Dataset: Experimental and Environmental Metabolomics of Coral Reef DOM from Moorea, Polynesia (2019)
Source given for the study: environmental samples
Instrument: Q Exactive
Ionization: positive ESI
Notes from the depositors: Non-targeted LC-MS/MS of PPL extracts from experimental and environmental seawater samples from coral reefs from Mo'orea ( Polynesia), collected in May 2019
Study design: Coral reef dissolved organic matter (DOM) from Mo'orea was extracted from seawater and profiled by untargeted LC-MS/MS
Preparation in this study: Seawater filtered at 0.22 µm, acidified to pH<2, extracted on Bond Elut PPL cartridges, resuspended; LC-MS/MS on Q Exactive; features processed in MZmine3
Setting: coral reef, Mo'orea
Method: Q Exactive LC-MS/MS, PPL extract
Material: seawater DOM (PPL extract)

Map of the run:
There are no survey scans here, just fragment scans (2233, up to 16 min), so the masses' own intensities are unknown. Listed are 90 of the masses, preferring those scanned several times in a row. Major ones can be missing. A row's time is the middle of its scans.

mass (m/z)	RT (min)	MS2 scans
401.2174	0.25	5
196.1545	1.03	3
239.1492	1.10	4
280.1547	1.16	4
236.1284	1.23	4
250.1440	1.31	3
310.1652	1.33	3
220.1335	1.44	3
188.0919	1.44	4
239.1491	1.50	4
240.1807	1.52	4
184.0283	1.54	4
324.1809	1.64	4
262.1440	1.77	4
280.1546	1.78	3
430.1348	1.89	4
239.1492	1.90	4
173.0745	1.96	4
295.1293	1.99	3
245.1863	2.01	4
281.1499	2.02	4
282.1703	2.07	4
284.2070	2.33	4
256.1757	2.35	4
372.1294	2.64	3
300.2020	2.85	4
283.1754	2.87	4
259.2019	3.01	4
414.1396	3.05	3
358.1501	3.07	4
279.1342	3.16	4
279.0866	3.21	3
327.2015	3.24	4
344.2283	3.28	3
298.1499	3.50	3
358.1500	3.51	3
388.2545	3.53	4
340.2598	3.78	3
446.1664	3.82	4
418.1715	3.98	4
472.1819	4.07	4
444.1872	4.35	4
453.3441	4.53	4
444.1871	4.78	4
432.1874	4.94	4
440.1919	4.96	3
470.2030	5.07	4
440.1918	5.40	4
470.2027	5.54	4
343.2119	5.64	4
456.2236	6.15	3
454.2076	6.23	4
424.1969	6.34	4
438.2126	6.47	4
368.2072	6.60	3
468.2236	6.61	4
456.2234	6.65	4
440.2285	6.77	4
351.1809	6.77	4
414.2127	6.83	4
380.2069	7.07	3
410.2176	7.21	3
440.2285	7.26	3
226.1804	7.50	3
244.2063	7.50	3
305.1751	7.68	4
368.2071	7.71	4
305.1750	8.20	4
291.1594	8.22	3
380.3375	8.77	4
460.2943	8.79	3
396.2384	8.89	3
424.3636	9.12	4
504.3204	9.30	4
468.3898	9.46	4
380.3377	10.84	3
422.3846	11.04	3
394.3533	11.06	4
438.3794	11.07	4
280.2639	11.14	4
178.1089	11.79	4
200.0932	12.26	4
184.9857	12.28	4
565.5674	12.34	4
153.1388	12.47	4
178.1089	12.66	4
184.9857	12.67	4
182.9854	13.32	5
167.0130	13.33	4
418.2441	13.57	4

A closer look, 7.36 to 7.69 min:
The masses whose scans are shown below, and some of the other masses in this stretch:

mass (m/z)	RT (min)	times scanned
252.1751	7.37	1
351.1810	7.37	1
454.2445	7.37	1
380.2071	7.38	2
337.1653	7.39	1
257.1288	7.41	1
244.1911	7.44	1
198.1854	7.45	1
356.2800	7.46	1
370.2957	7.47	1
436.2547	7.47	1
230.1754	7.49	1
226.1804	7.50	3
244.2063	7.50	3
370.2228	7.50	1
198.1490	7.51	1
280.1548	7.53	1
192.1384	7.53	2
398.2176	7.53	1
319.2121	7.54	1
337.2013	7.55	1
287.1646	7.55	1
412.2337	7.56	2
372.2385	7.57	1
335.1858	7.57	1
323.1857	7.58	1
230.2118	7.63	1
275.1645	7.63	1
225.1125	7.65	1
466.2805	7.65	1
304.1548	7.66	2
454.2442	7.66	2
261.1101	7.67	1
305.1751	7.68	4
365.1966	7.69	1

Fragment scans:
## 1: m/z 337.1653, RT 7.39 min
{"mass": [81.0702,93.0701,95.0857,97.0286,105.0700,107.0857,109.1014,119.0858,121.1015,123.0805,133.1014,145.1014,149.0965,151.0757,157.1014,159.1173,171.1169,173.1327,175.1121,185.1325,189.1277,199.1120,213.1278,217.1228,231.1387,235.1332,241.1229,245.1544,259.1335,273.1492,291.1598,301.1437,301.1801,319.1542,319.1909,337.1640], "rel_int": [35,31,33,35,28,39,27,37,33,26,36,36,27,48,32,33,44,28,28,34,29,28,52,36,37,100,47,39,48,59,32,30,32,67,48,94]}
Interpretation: The ion is C18H25O6+. (p = 1.00).
Assigned peaks:
337.1640 = C18H25O6+ (precursor)
319.1542 = C18H23O5+ loss of H2O
301.1437 = C18H21O4+ loss of 2 H2O
291.1598 = C17H23O4+ loss of CH2O2
273.1492 = C17H21O3+ loss of CH2O2 + H2O
259.1335 = C16H19O3+ loss of C2H6O3
245.1544 = C16H21O2+ loss of C2H4O4
241.1229 = C16H17O2+
235.1332 = C14H19O3+
231.1387 = C15H19O2+
217.1228 = C14H17O2+
213.1278 = C15H17O+
199.1120 = C14H15O+
189.1277 = C13H17O+
185.1325 = C14H17+
175.1121 = C12H15O+
173.1327 = C13H17+
171.1169 = C13H15+
159.1173 = C12H15+
157.1014 = C12H13+
151.0757 = C9H11O2+
149.0965 = C10H13O+
145.1014 = C11H13+
133.1014 = C10H13+
123.0805 = C8H11O+
121.1015 = C9H13+
119.0858 = C9H11+
109.1014 = C8H13+
107.0857 = C8H11+
105.0700 = C8H9+
97.0286 = C5H5O2+
95.0857 = C7H11+
93.0701 = C7H9+
81.0702 = C6H9+

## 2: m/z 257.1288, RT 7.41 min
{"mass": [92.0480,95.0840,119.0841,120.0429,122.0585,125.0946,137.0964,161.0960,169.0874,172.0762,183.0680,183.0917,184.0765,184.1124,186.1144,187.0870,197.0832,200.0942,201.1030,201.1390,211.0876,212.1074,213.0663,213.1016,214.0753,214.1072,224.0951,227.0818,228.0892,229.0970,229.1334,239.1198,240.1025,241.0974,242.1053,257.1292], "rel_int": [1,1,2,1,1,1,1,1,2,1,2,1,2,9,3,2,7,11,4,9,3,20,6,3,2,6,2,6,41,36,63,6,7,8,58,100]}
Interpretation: The ion is C15H17N2O2+. (p = 1.00).
Assigned peaks:
257.1292 = C15H17N2O2+ (precursor)
242.1053 = C14H14N2O2+•
241.0974 = C14H13N2O2+ loss of CH4
240.1025 = C15H14NO2+ loss of NH3
229.1334 = C14H17N2O+ loss of CO
229.0970 = C13H13N2O2+ loss of C2H4
228.0892 = C13H12N2O2+•
227.0818 = C13H11N2O2+ loss of C2H6
213.1016 = C13H13N2O+ loss of C2H4O
213.0663 = C12H9N2O2+ loss of C3H8
212.1074 = C14H14NO+ loss of CH3NO
211.0876 = C13H11N2O+ loss of C2H6O
201.1390 = C13H17N2+ loss of C2O2
201.1030 = C12H13N2O+ loss of C3H4O
200.0942 = C12H12N2O+•
197.0832 = C13H11NO+•
184.1124 = C13H14N+ loss of C2H3NO2

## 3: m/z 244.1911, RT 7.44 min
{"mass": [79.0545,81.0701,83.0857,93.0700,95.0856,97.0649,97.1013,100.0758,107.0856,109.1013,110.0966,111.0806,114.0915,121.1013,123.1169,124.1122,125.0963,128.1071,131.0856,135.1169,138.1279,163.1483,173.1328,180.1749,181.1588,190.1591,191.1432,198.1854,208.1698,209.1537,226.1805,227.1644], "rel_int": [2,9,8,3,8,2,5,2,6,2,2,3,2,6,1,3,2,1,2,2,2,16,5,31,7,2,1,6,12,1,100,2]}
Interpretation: Likely formula C13H25NO3 ([M+H]+, ion C13H26NO3+). (p = 0.99).
Structure candidates for C13H25NO3 [M+H]+, most likely first:
13-amino-13-oxotridecanoic acid, NC(=O)CCCCCCCCCCCC(=O)O (in silico), p=0.21
none of these, p=0.79
Assigned peaks:
226.1805 = C13H24NO2+ loss of H2O
208.1698 = C13H22NO+ loss of 2 H2O
198.1854 = C12H24NO+ loss of CH2O2
181.1588 = C12H21O+ loss of CH5NO2
180.1749 = C12H22N+ loss of CH2O2 + H2O
173.1328 = C13H17+
163.1483 = C12H19+
121.1013 = C9H13+
107.0856 = C8H11+
97.1013 = C7H13+
95.0856 = C7H11+
83.0857 = C6H11+
81.0701 = C6H9+

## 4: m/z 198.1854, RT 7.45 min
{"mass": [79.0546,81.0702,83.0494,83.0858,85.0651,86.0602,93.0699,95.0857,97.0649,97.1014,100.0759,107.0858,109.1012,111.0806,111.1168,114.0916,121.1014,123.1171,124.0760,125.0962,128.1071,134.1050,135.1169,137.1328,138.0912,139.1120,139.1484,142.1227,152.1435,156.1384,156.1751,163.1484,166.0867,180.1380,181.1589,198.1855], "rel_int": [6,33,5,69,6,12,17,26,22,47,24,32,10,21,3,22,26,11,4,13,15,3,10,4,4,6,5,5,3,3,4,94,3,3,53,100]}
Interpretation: Level 3: related to the [M+H-H2O]+ ion of 3-hydroxylauric acid, CCCCCCCCCC(O)CC(=O)O, with +HN -O (-0.9840 Da). That gives C12H24NO+. Reads as O replaced by NH (such as acid to amide).
Assigned peaks:
198.1855 = C12H24NO+ (precursor)
181.1589 = C12H21O+ loss of NH3
163.1484 = C12H19+ loss of H2O + NH3
142.1227 = C8H16NO+ loss of C4H8
139.1484 = C10H19+ loss of C2H5NO
139.1120 = C9H15O+ loss of C3H9N
137.1328 = C10H17+ loss of C2H7NO
135.1169 = C10H15+
128.1071 = C7H14NO+ loss of C5H10
125.0962 = C8H13O+ loss of C4H11N
123.1171 = C9H15+ loss of C3H9NO
121.1014 = C9H13+
114.0916 = C6H12NO+ loss of C6H12
111.1168 = C8H15+ loss of C4H9NO
111.0806 = C7H11O+ loss of C5H13N
109.1012 = C8H13+ loss of C4H11NO
107.0858 = C8H11+
100.0759 = C5H10NO+ loss of C7H14
97.1014 = C7H13+
97.0649 = C6H9O+
95.0857 = C7H11+
93.0699 = C7H9+
86.0602 = C4H8NO+
85.0651 = C5H9O+
83.0858 = C6H11+
83.0494 = C5H7O+
81.0702 = C6H9+
79.0546 = C6H7+

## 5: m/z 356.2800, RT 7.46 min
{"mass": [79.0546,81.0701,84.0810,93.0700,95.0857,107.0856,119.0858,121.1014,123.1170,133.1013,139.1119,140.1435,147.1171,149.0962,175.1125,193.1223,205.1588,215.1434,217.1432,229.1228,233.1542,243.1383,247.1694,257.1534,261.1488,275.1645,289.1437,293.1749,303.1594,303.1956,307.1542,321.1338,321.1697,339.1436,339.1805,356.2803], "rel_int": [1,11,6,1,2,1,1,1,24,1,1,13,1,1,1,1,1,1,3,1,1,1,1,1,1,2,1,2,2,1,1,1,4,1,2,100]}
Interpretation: Likely formula C20H37NO4 ([M+H]+, ion C20H38NO4+). (p = 0.99).
Assigned peaks:
356.2803 = C20H38NO4+ (precursor)
217.1432 = C11H21O4+
140.1435 = C9H18N+
139.1119 = C9H15O+
133.1013 = C10H13+
123.1170 = C9H15+
121.1014 = C9H13+
95.0857 = C7H11+
84.0810 = C5H10N+
81.0701 = C6H9+

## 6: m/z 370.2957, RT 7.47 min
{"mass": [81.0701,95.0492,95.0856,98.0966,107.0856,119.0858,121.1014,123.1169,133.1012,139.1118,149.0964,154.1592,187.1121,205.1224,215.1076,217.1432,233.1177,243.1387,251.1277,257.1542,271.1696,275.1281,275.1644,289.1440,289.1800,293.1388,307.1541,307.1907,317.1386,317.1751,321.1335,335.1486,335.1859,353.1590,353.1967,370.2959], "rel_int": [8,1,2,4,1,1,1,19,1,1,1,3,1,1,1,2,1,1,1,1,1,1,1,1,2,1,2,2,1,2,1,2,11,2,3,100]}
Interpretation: The ion is C21H40NO4+. (p = 0.97).
Assigned peaks:
370.2959 = C21H40NO4+ (precursor)
217.1432 = C11H21O4+
187.1121 = C13H15O+
154.1592 = C10H20N+
149.0964 = C10H13O+
139.1118 = C9H15O+
133.1012 = C10H13+
123.1169 = C9H15+
121.1014 = C9H13+
119.0858 = C9H11+
107.0856 = C8H11+
98.0966 = C6H12N+
95.0856 = C7H11+
95.0492 = C6H7O+
81.0701 = C6H9+

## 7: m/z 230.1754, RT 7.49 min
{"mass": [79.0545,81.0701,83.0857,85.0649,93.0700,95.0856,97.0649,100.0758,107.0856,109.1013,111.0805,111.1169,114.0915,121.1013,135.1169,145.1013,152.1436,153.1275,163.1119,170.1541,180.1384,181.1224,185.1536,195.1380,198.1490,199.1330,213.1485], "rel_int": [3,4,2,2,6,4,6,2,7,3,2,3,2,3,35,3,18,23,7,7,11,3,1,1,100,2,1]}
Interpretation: Likely formula C12H23NO3 ([M+H]+, ion C12H24NO3+). (p = 1.00).
Assigned peaks:
198.1490 = C11H20NO2+ loss of CH4O
180.1384 = C11H18NO+
170.1541 = C10H20NO+ loss of C2H4O2
163.1119 = C11H15O+
153.1275 = C10H17O+ loss of C2H7NO2
152.1436 = C10H18N+ loss of C2H6O3
135.1169 = C10H15+
107.0856 = C8H11+
97.0649 = C6H9O+
93.0700 = C7H9+
81.0701 = C6H9+

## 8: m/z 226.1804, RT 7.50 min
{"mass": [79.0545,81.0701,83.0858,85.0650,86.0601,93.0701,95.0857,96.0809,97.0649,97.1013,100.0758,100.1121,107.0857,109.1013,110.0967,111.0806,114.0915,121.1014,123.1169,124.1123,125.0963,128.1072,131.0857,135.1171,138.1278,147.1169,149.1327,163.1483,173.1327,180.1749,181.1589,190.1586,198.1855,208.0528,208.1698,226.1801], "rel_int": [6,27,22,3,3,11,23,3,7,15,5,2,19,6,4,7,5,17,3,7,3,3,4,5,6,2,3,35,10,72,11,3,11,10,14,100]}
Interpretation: Elutes with scan 3, and the two masses fit one molecule, C13H25NO3, as [M+H]+ there and [M+H-H2O]+ here. So this ion is probably C13H24NO2+.
Assigned peaks:
226.1801 = C13H24NO2+ (precursor)
208.1698 = C13H22NO+ loss of H2O
190.1586 = C13H20N+ loss of 2 H2O
181.1589 = C12H21O+ loss of CH3NO
180.1749 = C12H22N+ loss of CH2O2
173.1327 = C13H17+ loss of 2 H2O + NH3
163.1483 = C12H19+ loss of CH5NO2
149.1327 = C11H17+ loss of C2H7NO2
147.1169 = C11H15+
138.1278 = C9H16N+ loss of C4H8O2
135.1171 = C10H15+ loss of C3H9NO2
131.0857 = C10H11+
128.1072 = C7H14NO+ loss of C6H10O
125.0963 = C8H13O+
124.1123 = C8H14N+
123.1169 = C9H15+
121.1014 = C9H13+
114.0915 = C6H12NO+
111.0806 = C7H11O+
110.0967 = C7H12N+
109.1013 = C8H13+
107.0857 = C8H11+
100.0758 = C5H10NO+
97.1013 = C7H13+
97.0649 = C6H9O+
96.0809 = C6H10N+
95.0857 = C7H11+
93.0701 = C7H9+
85.0650 = C5H9O+
83.0858 = C6H11+
81.0701 = C6H9+
79.0545 = C6H7+

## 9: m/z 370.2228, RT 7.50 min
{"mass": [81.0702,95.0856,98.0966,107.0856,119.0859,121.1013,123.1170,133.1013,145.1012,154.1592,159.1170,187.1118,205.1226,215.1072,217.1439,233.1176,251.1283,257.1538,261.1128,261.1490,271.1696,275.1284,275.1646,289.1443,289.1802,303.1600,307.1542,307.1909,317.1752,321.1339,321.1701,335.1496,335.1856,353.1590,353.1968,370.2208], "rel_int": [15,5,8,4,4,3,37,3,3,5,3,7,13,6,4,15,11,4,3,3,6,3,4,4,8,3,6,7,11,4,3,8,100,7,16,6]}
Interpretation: The ion is C19H32NO6+. (p = 1.00).
Assigned peaks:
370.2208 = C19H32NO6+ (precursor)
353.1968 = C19H29O6+ loss of NH3
335.1856 = C19H27O5+ loss of H2O + NH3
317.1752 = C19H25O4+ loss of 2 H2O + NH3
307.1909 = C18H27O4+ loss of CH5NO2
307.1542 = C17H23O5+
289.1802 = C18H25O3+
271.1696 = C18H23O2+
251.1283 = C14H19O4+
217.1439 = C11H21O4+
205.1226 = C13H17O2+
187.1118 = C13H15O+
154.1592 = C10H20N+
123.1170 = C9H15+
95.0856 = C7H11+
81.0702 = C6H9+

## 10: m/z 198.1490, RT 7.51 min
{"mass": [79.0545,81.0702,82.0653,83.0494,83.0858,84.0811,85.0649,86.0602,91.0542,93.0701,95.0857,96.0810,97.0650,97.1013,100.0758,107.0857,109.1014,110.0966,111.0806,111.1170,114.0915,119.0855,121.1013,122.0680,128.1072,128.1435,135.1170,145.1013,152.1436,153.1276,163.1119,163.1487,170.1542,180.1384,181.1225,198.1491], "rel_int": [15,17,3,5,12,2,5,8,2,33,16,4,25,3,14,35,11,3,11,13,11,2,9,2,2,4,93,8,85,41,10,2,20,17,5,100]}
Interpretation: The ion is C11H20NO2+. (p = 1.00).
Assigned peaks:
198.1491 = C11H20NO2+ (precursor)
181.1225 = C11H17O2+ loss of NH3
180.1384 = C11H18NO+ loss of H2O
170.1542 = C10H20NO+ loss of CO
163.1119 = C11H15O+ loss of H2O + NH3
153.1276 = C10H17O+ loss of CH3NO
152.1436 = C10H18N+ loss of CH2O2
145.1013 = C11H13+ loss of 2 H2O + NH3
135.1170 = C10H15+ loss of CH5NO2
128.1435 = C8H18N+ loss of C3H2O2
121.1013 = C9H13+ loss of C2H7NO2
114.0915 = C6H12NO+ loss of C5H8O
111.1170 = C8H15+ loss of C3H5NO2
111.0806 = C7H11O+ loss of C4H9NO
109.1014 = C8H13+ loss of C3H7NO2
107.0857 = C8H11+ loss of C3H9NO2
100.0758 = C5H10NO+ loss of C6H10O
97.0650 = C6H9O+
96.0810 = C6H10N+
95.0857 = C7H11+
93.0701 = C7H9+
86.0602 = C4H8NO+
85.0649 = C5H9O+
83.0858 = C6H11+
83.0494 = C5H7O+
81.0702 = C6H9+
79.0545 = C6H7+

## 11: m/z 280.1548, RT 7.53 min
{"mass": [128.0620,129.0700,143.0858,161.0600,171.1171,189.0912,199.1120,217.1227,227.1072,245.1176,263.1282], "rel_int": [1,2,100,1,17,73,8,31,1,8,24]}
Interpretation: Likely formula C15H18O4 ([M+NH4]+, ion C15H22NO4+). (p = 0.99).
Assigned peaks:
263.1282 = C15H19O4+ loss of NH3
245.1176 = C15H17O3+ loss of H2O + NH3
217.1227 = C14H17O2+ loss of CH5NO2
199.1120 = C14H15O+
189.0912 = C12H13O2+ loss of C3H9NO2
171.1171 = C13H15+
143.0858 = C11H11+

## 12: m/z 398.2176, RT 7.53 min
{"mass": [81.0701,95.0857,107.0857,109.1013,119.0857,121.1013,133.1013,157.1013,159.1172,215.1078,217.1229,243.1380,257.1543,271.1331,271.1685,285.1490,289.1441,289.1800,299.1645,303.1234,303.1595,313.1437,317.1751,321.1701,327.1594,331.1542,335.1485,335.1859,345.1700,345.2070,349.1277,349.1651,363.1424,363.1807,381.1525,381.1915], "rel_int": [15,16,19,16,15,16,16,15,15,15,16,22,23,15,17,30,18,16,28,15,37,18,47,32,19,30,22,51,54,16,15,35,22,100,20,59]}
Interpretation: Likely formula C20H28O7 ([M+NH4]+, ion C20H32NO7+). (p = 0.99).
Assigned peaks:
381.1915 = C20H29O7+ loss of NH3
363.1807 = C20H27O6+ loss of H2O + NH3
349.1651 = C19H25O6+
345.1700 = C20H25O5+ loss of 2 H2O + NH3
335.1859 = C19H27O5+ loss of CH5NO2
335.1485 = C18H23O6+
331.1542 = C19H23O5+
327.1594 = C20H23O4+
321.1701 = C18H25O5+ loss of C2H7NO2
317.1751 = C19H25O4+
313.1437 = C19H21O4+
303.1595 = C18H23O4+
303.1234 = C17H19O5+
299.1645 = C19H23O3+
289.1800 = C18H25O3+
289.1441 = C17H21O4+
285.1490 = C18H21O3+
271.1331 = C17H19O3+
257.1543 = C17H21O2+
217.1229 = C14H17O2+
215.1078 = C14H15O2+
159.1172 = C12H15+
157.1013 = C12H13+
133.1013 = C10H13+
121.1013 = C9H13+
119.0857 = C9H11+
109.1013 = C8H13+
107.0857 = C8H11+
95.0857 = C7H11+
81.0701 = C6H9+

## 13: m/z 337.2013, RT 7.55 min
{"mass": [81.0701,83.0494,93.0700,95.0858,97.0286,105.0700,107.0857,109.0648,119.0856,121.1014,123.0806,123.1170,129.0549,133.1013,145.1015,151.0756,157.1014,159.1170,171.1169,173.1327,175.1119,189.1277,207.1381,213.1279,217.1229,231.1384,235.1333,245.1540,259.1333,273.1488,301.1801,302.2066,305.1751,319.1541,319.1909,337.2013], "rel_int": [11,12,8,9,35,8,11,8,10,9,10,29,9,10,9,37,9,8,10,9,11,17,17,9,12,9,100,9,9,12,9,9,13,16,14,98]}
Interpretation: The ion is C19H29O5+. (p = 0.99).
Assigned peaks:
337.2013 = C19H29O5+ (precursor)
319.1909 = C19H27O4+ loss of H2O
305.1751 = C18H25O4+ loss of CH4O
301.1801 = C19H25O3+ loss of 2 H2O
273.1488 = C17H21O3+
259.1333 = C16H19O3+
245.1540 = C16H21O2+ loss of C3H8O3
235.1333 = C14H19O3+
231.1384 = C15H19O2+
217.1229 = C14H17O2+
207.1381 = C13H19O2+
189.1277 = C13H17O+
175.1119 = C12H15O+
173.1327 = C13H17+
171.1169 = C13H15+
159.1170 = C12H15+
157.1014 = C12H13+
151.0756 = C9H11O2+
145.1015 = C11H13+
133.1013 = C10H13+
129.0549 = C6H9O3+
123.1170 = C9H15+
123.0806 = C8H11O+
121.1014 = C9H13+
119.0856 = C9H11+
109.0648 = C7H9O+
107.0857 = C8H11+
105.0700 = C8H9+
97.0286 = C5H5O2+
95.0858 = C7H11+
93.0700 = C7H9+
83.0494 = C5H7O+
81.0701 = C6H9+

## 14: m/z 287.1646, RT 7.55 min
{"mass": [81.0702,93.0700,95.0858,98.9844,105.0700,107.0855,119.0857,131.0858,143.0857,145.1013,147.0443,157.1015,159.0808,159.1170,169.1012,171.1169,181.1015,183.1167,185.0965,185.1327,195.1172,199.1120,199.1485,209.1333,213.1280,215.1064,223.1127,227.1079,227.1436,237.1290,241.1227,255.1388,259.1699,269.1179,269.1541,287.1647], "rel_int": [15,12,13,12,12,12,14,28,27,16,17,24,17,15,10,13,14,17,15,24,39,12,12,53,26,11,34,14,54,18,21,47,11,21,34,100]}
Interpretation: The ion is C18H23O3+. (p = 1.00).
Assigned peaks:
287.1647 = C18H23O3+ (precursor)
269.1541 = C18H21O2+ loss of H2O
259.1699 = C17H23O2+ loss of CO
255.1388 = C17H19O2+ loss of CH4O
241.1227 = C16H17O2+ loss of C2H6O
227.1436 = C16H19O+ loss of C2H4O2
227.1079 = C15H15O2+ loss of C3H8O
223.1127 = C16H15O+
215.1064 = C14H15O2+ loss of C4H8O
213.1280 = C15H17O+ loss of C3H6O2
209.1333 = C16H17+ loss of C2H6O3
199.1485 = C15H19+ loss of C3H4O3
199.1120 = C14H15O+ loss of C4H8O2
195.1172 = C15H15+ loss of C3H8O3
185.1327 = C14H17+
185.0965 = C13H13O+
183.1167 = C14H15+
181.1015 = C14H13+
171.1169 = C13H15+
169.1012 = C13H13+
159.1170 = C12H15+
159.0808 = C11H11O+
157.1015 = C12H13+
147.0443 = C9H7O2+
145.1013 = C11H13+
143.0857 = C11H11+
131.0858 = C10H11+
119.0857 = C9H11+
107.0855 = C8H11+
105.0700 = C8H9+
95.0858 = C7H11+
93.0700 = C7H9+
81.0702 = C6H9+

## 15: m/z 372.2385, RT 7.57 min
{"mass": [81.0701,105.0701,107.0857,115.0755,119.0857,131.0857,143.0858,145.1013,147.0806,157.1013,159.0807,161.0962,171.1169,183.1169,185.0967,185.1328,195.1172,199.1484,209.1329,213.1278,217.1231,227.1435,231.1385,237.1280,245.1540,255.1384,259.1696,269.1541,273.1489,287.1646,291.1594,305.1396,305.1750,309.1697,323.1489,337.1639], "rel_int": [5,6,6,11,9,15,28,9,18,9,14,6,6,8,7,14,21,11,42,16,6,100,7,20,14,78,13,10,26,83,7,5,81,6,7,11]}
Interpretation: Likely formula C19H30O6 ([M+NH4]+, ion C19H34NO6+). (p = 0.97).
Assigned peaks:
309.1697 = C17H25O5+
305.1750 = C18H25O4+
291.1594 = C17H23O4+
287.1646 = C18H23O3+
273.1489 = C17H21O3+
269.1541 = C18H21O2+
259.1696 = C17H23O2+
255.1384 = C17H19O2+
245.1540 = C16H21O2+
227.1435 = C16H19O+
209.1329 = C16H17+
199.1484 = C15H19+
195.1172 = C15H15+
185.1328 = C14H17+
185.0967 = C13H13O+
183.1169 = C14H15+
171.1169 = C13H15+
161.0962 = C11H13O+
159.0807 = C11H11O+
157.1013 = C12H13+
147.0806 = C10H11O+
145.1013 = C11H13+
143.0858 = C11H11+
131.0857 = C10H11+
119.0857 = C9H11+
115.0755 = C6H11O2+
107.0857 = C8H11+
105.0701 = C8H9+
81.0701 = C6H9+

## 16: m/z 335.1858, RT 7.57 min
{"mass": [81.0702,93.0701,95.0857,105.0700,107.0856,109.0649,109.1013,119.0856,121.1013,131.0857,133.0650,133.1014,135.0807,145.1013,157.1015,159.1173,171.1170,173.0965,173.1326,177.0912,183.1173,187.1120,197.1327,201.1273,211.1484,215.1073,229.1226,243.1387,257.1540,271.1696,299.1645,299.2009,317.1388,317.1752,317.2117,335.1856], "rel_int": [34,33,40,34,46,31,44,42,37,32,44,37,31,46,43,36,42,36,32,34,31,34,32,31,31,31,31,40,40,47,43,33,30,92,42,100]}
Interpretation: The ion is C19H27O5+. (p = 1.00).
Assigned peaks:
335.1856 = C19H27O5+ (precursor)
317.1752 = C19H25O4+ loss of H2O
299.1645 = C19H23O3+ loss of 2 H2O
271.1696 = C18H23O2+ loss of CH2O2 + H2O
257.1540 = C17H21O2+ loss of C2H6O3
243.1387 = C16H19O2+ loss of C3H8O3
229.1226 = C15H17O2+
215.1073 = C14H15O2+
211.1484 = C16H19+
201.1273 = C14H17O+
197.1327 = C15H17+
187.1120 = C13H15O+
183.1173 = C14H15+
177.0912 = C11H13O2+
173.1326 = C13H17+
173.0965 = C12H13O+
171.1170 = C13H15+
159.1173 = C12H15+
157.1015 = C12H13+
145.1013 = C11H13+
135.0807 = C9H11O+
133.1014 = C10H13+
133.0650 = C9H9O+
131.0857 = C10H11+
121.1013 = C9H13+
119.0856 = C9H11+
109.1013 = C8H13+
109.0649 = C7H9O+
107.0856 = C8H11+
105.0700 = C8H9+
95.0857 = C7H11+
93.0701 = C7H9+
81.0702 = C6H9+

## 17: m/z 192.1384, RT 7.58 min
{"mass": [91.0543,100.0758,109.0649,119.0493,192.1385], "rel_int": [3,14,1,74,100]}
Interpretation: Best structure, with high confidence: DEET, CCN(CC)C(=O)c1cccc(C)c1 (C12H17NO, [M+H]+). (p = 0.94).
Structure candidates for C12H17NO [M+H]+, most likely first:
DEET, CCN(CC)C(=O)c1cccc(C)c1, p=0.94
none of these, p=0.06
Assigned peaks:
192.1385 = C12H18NO+ (precursor)
119.0493 = C8H7O+ loss of C4H11N
100.0758 = C5H10NO+ loss of C7H8

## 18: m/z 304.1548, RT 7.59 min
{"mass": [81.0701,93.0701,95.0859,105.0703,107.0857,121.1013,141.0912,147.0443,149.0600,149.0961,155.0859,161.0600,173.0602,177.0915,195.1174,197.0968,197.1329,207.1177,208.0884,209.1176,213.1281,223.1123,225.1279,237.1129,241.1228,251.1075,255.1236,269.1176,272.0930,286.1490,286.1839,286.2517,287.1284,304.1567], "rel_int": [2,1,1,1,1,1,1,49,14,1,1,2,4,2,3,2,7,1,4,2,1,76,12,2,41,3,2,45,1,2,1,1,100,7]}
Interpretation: Likely formula C17H18O4 ([M+NH4]+, ion C17H22NO4+). (p = 0.96).
Assigned peaks:
304.1567 = C17H22NO4+ (precursor)
287.1284 = C17H19O4+ loss of NH3
269.1176 = C17H17O3+ loss of H2O + NH3
241.1228 = C16H17O2+ loss of CH5NO2
225.1279 = C16H17O+ loss of CH5NO3
223.1123 = C16H15O+
197.1329 = C15H17+
149.0600 = C9H9O2+
147.0443 = C9H7O2+

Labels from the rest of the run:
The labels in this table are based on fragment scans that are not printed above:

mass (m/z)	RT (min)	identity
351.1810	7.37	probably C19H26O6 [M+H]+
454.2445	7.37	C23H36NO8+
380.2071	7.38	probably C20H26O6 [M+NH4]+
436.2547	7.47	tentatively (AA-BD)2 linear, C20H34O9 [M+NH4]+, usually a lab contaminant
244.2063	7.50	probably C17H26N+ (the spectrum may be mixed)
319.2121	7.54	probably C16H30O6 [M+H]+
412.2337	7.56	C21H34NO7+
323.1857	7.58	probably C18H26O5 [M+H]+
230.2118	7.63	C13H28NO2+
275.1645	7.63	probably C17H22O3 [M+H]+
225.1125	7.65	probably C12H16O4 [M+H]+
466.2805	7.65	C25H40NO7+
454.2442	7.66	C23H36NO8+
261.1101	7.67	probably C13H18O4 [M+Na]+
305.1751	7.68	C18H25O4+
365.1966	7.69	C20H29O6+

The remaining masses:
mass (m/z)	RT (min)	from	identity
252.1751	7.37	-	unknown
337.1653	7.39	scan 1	C18H25O6+
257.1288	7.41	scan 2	C15H17N2O2+
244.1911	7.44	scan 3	probably C13H25NO3 [M+H]+
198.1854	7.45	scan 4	C12H24NO+
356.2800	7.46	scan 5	probably C20H37NO4 [M+H]+
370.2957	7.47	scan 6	C21H40NO4+
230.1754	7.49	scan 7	probably C12H23NO3 [M+H]+
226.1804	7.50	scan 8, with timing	probably [M+H-H2O]+ of the molecule that gives 244.1911 (C13H25NO3)
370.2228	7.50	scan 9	C19H32NO6+
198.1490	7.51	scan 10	C11H20NO2+
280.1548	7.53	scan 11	probably C15H18O4 [M+NH4]+
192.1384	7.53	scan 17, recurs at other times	DEET, C12H17NO [M+H]+ (perhaps background, or a peak's tail)
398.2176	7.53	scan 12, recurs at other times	probably C20H28O7 [M+NH4]+ (perhaps background, or a peak's tail)
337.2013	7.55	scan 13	C19H29O5+
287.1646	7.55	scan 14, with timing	probably [M+H-2H2O]+ of the molecule that gives 323.1857 (C18H26O5)
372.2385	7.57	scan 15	probably C19H30O6 [M+NH4]+
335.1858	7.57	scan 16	C19H27O5+
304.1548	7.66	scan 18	probably C17H18O4 [M+NH4]+

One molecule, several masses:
- At 7.44 min, 2 masses probably come from one molecule, C13H25NO3: 244.1911 [M+H]+ and 226.1804 [M+H-H2O]+.
- At 7.58 min, 2 masses probably come from one molecule, C18H26O5: 323.1857 [M+H]+ and 287.1646 [M+H-2H2O]+.